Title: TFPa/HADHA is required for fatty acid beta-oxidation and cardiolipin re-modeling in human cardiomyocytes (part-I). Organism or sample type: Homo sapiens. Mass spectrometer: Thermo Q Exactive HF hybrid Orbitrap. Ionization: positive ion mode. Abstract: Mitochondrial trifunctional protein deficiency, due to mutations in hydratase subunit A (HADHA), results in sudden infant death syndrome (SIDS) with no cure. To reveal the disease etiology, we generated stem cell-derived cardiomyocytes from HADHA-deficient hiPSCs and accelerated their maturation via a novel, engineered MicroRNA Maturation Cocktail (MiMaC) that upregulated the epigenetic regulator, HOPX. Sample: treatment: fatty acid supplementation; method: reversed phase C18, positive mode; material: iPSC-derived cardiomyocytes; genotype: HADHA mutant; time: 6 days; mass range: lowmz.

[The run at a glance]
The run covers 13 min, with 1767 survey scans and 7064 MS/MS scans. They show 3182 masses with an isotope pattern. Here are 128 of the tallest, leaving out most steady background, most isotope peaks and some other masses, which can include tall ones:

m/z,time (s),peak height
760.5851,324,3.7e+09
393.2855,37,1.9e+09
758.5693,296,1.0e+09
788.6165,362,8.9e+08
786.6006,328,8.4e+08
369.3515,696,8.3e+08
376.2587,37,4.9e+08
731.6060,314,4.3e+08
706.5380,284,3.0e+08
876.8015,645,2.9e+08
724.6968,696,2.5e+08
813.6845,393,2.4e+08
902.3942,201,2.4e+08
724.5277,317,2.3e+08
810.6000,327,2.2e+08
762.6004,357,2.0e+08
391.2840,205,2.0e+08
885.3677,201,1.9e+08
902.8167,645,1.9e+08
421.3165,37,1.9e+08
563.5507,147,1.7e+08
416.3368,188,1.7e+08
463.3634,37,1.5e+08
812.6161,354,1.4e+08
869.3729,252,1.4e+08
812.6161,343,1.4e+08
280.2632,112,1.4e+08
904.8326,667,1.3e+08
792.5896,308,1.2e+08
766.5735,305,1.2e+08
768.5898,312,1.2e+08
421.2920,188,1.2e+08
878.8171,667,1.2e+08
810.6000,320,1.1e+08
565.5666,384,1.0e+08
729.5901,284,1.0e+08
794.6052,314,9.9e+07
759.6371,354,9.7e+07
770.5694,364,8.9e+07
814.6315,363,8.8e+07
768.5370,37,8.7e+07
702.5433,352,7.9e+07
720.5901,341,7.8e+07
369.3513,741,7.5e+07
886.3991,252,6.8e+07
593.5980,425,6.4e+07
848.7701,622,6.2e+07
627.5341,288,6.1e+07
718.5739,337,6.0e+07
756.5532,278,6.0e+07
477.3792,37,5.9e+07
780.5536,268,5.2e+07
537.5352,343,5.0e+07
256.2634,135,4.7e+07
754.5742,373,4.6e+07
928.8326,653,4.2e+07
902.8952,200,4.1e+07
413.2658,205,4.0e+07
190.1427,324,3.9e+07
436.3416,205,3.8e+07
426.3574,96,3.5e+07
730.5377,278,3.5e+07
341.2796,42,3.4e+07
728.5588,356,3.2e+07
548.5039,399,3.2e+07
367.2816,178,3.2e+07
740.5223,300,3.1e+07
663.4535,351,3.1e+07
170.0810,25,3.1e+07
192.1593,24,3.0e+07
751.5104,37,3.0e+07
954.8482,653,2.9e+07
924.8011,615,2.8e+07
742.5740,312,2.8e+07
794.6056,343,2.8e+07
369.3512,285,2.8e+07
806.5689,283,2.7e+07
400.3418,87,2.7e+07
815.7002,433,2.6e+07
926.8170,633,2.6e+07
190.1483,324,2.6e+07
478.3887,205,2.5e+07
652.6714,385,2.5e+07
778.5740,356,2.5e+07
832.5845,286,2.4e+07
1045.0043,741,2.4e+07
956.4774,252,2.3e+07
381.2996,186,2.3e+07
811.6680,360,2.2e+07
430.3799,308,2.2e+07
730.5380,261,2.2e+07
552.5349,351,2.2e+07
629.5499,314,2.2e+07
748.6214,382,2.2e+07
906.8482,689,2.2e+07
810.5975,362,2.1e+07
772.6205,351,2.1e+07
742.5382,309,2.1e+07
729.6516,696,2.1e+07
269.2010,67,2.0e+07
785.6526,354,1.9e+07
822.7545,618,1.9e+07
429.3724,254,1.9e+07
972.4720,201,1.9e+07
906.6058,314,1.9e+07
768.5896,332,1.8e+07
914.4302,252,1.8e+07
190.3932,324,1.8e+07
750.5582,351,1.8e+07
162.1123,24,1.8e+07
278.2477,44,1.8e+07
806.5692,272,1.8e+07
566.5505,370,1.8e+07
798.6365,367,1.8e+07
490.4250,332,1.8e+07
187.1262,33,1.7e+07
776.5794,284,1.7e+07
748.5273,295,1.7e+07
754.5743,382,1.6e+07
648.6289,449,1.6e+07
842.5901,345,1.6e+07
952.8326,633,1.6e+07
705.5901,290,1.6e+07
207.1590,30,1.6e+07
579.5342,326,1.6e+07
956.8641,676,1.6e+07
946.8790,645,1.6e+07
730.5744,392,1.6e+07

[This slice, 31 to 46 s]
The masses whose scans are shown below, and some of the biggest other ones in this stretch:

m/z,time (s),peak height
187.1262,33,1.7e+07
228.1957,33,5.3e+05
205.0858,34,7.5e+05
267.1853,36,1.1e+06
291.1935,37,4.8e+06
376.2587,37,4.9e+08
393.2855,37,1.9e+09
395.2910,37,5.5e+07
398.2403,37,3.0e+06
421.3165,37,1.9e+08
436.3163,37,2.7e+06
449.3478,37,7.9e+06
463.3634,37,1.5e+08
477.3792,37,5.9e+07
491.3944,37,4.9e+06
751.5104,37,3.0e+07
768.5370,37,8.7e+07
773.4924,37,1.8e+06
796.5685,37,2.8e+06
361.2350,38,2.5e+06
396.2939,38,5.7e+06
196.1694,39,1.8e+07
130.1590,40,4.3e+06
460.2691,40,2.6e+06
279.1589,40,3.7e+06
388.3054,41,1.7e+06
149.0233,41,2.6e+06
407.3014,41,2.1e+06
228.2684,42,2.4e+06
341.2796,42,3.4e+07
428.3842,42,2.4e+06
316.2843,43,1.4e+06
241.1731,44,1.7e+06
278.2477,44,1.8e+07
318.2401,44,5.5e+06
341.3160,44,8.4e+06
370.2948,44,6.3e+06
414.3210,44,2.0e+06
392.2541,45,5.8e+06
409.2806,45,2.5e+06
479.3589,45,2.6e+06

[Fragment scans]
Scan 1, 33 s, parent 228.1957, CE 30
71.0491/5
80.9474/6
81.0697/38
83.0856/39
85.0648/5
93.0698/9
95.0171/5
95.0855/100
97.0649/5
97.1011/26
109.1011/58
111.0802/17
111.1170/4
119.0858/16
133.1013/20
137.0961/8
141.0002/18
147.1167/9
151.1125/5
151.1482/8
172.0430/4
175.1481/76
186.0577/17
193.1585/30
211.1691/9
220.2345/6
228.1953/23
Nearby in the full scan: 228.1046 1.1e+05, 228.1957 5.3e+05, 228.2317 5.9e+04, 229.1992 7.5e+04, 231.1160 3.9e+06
The ion is C13H26NO2+. Likely class: Fatty Acyls.
Peak assignments: 228.1953: C13H26NO2+ precursor; 211.1691: C13H23O2+ (loss of NH3); 193.1585: C13H21O+ (loss of H2O + NH3); 175.1481: C13H19+ (loss of 2 H2O + NH3); 151.1482: C11H19+ (loss of C2H7NO2); 151.1125: C10H15O+; 147.1167: C11H15+; 133.1013: C10H13+; 119.0858: C9H11+; 111.1170: C8H15+ (loss of C5H11NO2); 111.0802: C7H11O+ (loss of C6H15NO); 109.1011: C8H13+ (loss of C5H13NO2); 97.1011: C7H13+ (loss of C6H13NO2); 97.0649: C6H9O+ (loss of C7H17NO); 95.0855: C7H11+ (loss of C6H15NO2); 93.0698: C7H9+; 85.0648: C5H9O+ (loss of C8H17NO); 83.0856: C6H11+ (loss of C7H15NO2); 81.0697: C6H9+ (loss of C7H17NO2); 71.0491: C4H7O+ (loss of C9H19NO)

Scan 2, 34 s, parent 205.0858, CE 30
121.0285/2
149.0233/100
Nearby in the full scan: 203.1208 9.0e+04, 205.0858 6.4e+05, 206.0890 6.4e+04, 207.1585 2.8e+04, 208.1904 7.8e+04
The ion is C12H13O3+.
Peak assignments: 149.0233: C8H5O3+ (loss of C4H8)

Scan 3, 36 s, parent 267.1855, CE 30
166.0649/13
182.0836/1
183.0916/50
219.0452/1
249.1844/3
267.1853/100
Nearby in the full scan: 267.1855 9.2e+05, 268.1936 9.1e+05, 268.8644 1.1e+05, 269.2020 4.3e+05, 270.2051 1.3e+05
The ion is C18H23N2+.
Peak assignments: 267.1853: C18H23N2+ precursor; 183.0916: C12H11N2+ (loss of C6H12); 166.0649: C12H8N+ (loss of C6H15N)
Ranked candidates for C18H22N2 [M+H]+: CC(C)CC(C)N=C1C=CC(=Nc2ccccc2)C=C1 (0.30); CCC(C)C(C)N=C1C=CC(=Nc2ccccc2)C=C1 (0.04); none of these (0.66)

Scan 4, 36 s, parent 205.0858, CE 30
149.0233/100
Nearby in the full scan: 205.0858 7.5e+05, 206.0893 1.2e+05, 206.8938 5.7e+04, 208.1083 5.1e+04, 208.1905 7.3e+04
The ion is C12H13O3+.
Peak assignments: 149.0233: C8H5O3+ (loss of C4H8)

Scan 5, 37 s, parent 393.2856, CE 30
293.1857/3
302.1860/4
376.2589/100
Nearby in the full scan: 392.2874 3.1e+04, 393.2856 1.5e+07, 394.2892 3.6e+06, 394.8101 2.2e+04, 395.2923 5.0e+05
Best ion formula, uncertain: C21H37N4O3+.
Peak assignments: 376.2589: C21H34N3O3+ (loss of NH3)
Ranked candidates for C21H33N3O3 [M+NH4]+: CC(C)(C)C(=O)Nc1cc(NC(=O)C(C)(C)C)cc(NC(=O)C(C)(C)C)c1 (0.50); none of these (0.50)

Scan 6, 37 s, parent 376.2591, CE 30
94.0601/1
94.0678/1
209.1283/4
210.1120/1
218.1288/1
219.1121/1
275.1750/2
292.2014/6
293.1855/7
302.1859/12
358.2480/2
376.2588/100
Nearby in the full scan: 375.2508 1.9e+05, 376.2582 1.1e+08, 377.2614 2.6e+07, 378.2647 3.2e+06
Elutes with scan 5, and the two masses fit one molecule, C21H33N3O3, as [M+NH4]+ there and [M+H]+ here. So this ion is probably C21H34N3O3+.
Peak assignments: 376.2588: C21H34N3O3+ precursor; 358.2480: C21H32N3O2+ (loss of H2O); 302.1859: C17H24N3O2+ (loss of C4H10O); 293.1855: C16H25N2O3+ (loss of C5H9N); 292.2014: C16H26N3O2+ (loss of C5H8O); 275.1750: C16H23N2O2+ (loss of C5H11NO); 219.1121: C12H15N2O2+ (loss of C9H19NO); 218.1288: C12H16N3O+ (loss of C9H18O2); 210.1120: C11H16NO3+ (loss of C10H18N2); 209.1283: C11H17N2O2+ (loss of C10H17NO)

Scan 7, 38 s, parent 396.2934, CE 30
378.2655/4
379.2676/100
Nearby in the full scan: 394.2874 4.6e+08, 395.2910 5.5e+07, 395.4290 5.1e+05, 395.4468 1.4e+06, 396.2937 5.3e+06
Best ion formula, uncertain: C23H40NO4+. The selected precursor is its M+2 isotope peak.

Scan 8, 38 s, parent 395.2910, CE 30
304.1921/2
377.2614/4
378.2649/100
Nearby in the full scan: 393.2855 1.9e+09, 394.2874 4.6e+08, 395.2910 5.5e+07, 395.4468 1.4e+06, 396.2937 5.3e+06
Ion C22H39N2O4+; neutral C22H38N2O4, RDBE 5; structure open.
Peak assignments: 378.2649: C22H36NO4+ (loss of NH3)

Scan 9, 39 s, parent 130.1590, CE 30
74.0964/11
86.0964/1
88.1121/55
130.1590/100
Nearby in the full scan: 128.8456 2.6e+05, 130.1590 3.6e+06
The ion is C8H20N+. Likely class: Organonitrogen compounds.
Peak assignments: 130.1590: C8H20N+ precursor; 88.1121: C5H14N+ (loss of C3H6); 74.0964: C4H12N+ (loss of C4H8)

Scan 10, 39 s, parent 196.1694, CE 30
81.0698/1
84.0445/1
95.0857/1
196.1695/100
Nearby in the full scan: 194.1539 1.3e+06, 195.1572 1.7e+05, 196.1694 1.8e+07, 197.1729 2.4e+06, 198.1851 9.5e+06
The ion is C12H22NO+.
Peak assignments: 196.1695: C12H22NO+ precursor; 95.0857: C7H11+ (loss of C5H11NO); 84.0445: C4H6NO+ (loss of C8H16); 81.0698: C6H9+ (loss of C6H13NO)

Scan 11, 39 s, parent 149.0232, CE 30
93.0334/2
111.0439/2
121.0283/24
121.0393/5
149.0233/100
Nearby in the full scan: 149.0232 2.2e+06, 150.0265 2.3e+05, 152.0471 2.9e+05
The ion is C8H5O3+.
Peak assignments: 149.0233: C8H5O3+ precursor; 121.0283: C7H5O2+ (loss of CO); 93.0334: C6H5O+ (loss of C2O2)

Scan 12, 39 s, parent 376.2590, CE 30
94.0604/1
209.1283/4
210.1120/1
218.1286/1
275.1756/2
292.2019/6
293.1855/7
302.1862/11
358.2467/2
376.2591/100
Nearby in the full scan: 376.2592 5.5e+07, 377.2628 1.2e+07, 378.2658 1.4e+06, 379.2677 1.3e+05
Comes out with scan 5, and the two masses fit one molecule, C21H33N3O3, as [M+NH4]+ there and [M+H]+ here. So this ion is probably C21H34N3O3+.
Peak assignments: 376.2591: C21H34N3O3+ precursor; 302.1862: C17H24N3O2+ (loss of C4H10O); 293.1855: C16H25N2O3+ (loss of C5H9N); 292.2019: C16H26N3O2+ (loss of C5H8O); 275.1756: C16H23N2O2+ (loss of C5H11NO); 218.1286: C12H16N3O+ (loss of C9H18O2); 210.1120: C11H16NO3+ (loss of C10H18N2); 209.1283: C11H17N2O2+ (loss of C10H17NO)

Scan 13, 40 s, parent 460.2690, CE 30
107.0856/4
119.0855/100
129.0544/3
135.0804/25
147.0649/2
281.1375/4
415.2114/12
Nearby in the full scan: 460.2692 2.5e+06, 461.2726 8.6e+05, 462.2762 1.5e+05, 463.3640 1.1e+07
The ion is best explained as C26H38NO6+.
Peak assignments: 415.2114: C24H31O6+ (loss of C2H7N); 281.1375: C15H21O5+ (loss of C11H17NO); 135.0804: C9H11O+; 119.0855: C9H11+

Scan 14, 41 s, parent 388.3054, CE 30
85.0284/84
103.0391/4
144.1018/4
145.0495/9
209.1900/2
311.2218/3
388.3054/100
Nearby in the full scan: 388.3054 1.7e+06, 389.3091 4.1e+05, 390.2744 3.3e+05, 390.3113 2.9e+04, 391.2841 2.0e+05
acylcarnitine; CAR 14:0;O; C21H41NO5; [M+H]+. The places of the oxygens and of any double bond are not determined.
Peak assignments: 388.3054: C21H42NO5+ precursor; 145.0495: C6H9O4+; 144.1018: C7H14NO2+; 103.0391: C4H7O3+; 85.0284: C4H5O2+

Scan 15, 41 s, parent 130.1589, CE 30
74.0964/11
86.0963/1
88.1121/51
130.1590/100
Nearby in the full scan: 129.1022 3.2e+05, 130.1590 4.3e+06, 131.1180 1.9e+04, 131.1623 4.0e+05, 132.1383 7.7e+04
The ion is C8H20N+. Likely class: Organonitrogen compounds.
Peak assignments: 130.1590: C8H20N+ precursor; 88.1121: C5H14N+ (loss of C3H6); 74.0964: C4H12N+ (loss of C4H8)

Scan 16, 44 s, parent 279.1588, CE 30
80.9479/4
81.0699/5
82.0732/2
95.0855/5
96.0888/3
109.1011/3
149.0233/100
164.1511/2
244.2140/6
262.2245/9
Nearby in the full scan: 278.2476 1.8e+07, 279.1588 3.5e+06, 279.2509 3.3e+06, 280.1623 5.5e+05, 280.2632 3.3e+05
Likely formula C16H22O4 ([M+H]+, ion C16H23O4+).
Peak assignments: 149.0233: C8H5O3+ (loss of C8H18O); 95.0855: C7H11+ (loss of C9H12O4); 81.0699: C6H9+ (loss of C10H14O4)
Ranked candidates for C16H22O4 [M+H]+: Dibutyl phthalate, CCCCOC(=O)c1ccccc1C(=O)OCCCC (0.38); Diisobutyl phthalate, CC(C)COC(=O)c1ccccc1C(=O)OCC(C)C (0.03); none of these (0.59)

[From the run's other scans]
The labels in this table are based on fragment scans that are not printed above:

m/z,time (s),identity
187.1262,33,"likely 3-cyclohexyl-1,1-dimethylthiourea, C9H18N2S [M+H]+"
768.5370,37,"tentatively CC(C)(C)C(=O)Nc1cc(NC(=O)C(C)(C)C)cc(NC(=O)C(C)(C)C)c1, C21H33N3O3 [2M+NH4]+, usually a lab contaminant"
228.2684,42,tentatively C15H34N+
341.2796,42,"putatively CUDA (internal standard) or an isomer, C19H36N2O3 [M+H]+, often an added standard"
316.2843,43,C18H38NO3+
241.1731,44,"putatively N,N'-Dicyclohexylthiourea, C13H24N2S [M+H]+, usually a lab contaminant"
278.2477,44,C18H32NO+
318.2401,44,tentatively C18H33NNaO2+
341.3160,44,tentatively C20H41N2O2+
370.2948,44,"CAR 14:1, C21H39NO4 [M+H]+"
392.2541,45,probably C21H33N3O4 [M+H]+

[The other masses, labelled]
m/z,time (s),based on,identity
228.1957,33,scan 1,C13H26NO2+
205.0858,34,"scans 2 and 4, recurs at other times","C12H13O3+ (perhaps background, or a peak's tail)"
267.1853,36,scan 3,C18H23N2+
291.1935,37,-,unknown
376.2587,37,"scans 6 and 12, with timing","probably [M+H]+ of the molecule that gives 768.5370 (C21H33N3O3), usually a lab contaminant"
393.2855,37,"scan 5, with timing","probably [M+NH4]+ of the molecule that gives 768.5370 (C21H33N3O3), usually a lab contaminant"
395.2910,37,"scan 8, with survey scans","probably an isotope peak of 393.2855, and not the ion that its scan alone suggests"
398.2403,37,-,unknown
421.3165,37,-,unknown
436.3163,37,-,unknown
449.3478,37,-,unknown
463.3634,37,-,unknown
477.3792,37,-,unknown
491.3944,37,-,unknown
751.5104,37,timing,"probably [2M+H]+ of the molecule that gives 768.5370 (C21H33N3O3), usually a lab contaminant"
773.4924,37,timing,"probably [2M+Na]+ of the molecule that gives 768.5370 (C21H33N3O3), usually a lab contaminant"
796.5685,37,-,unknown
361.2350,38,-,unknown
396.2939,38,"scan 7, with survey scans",probably an isotope peak of 393.2855
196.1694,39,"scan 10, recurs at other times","C12H22NO+ (perhaps background, or a peak's tail)"
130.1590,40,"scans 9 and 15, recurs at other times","C8H20N+ (perhaps background, or a peak's tail)"
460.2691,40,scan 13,C26H38NO6+
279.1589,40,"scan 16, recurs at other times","probably C16H22O4 [M+H]+ (perhaps background, or a peak's tail)"
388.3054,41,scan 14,"CAR 14:0;O, C21H41NO5 [M+H]+"
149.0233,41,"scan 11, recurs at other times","C8H5O3+ (perhaps background, or a peak's tail)"
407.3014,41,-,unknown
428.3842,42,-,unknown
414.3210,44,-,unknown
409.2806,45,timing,probably [M+NH4]+ of the molecule that gives 392.2541 (C21H33N3O4)
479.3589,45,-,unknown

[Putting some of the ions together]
- At 37 s, 5 masses probably come from one molecule, tentatively CC(C)(C)C(=O)Nc1cc(NC(=O)C(C)(C)C)cc(NC(=O)C(C)(C)C)c1 (C21H33N3O3), usually a lab contaminant: 768.5370 [2M+NH4]+, 376.2587 [M+H]+, 393.2855 [M+NH4]+, 751.5104 [2M+H]+ and 773.4924 [2M+Na]+.
- At 45 s, 2 masses probably come from one molecule, C21H33N3O4: 392.2541 [M+H]+ and 409.2806 [M+NH4]+.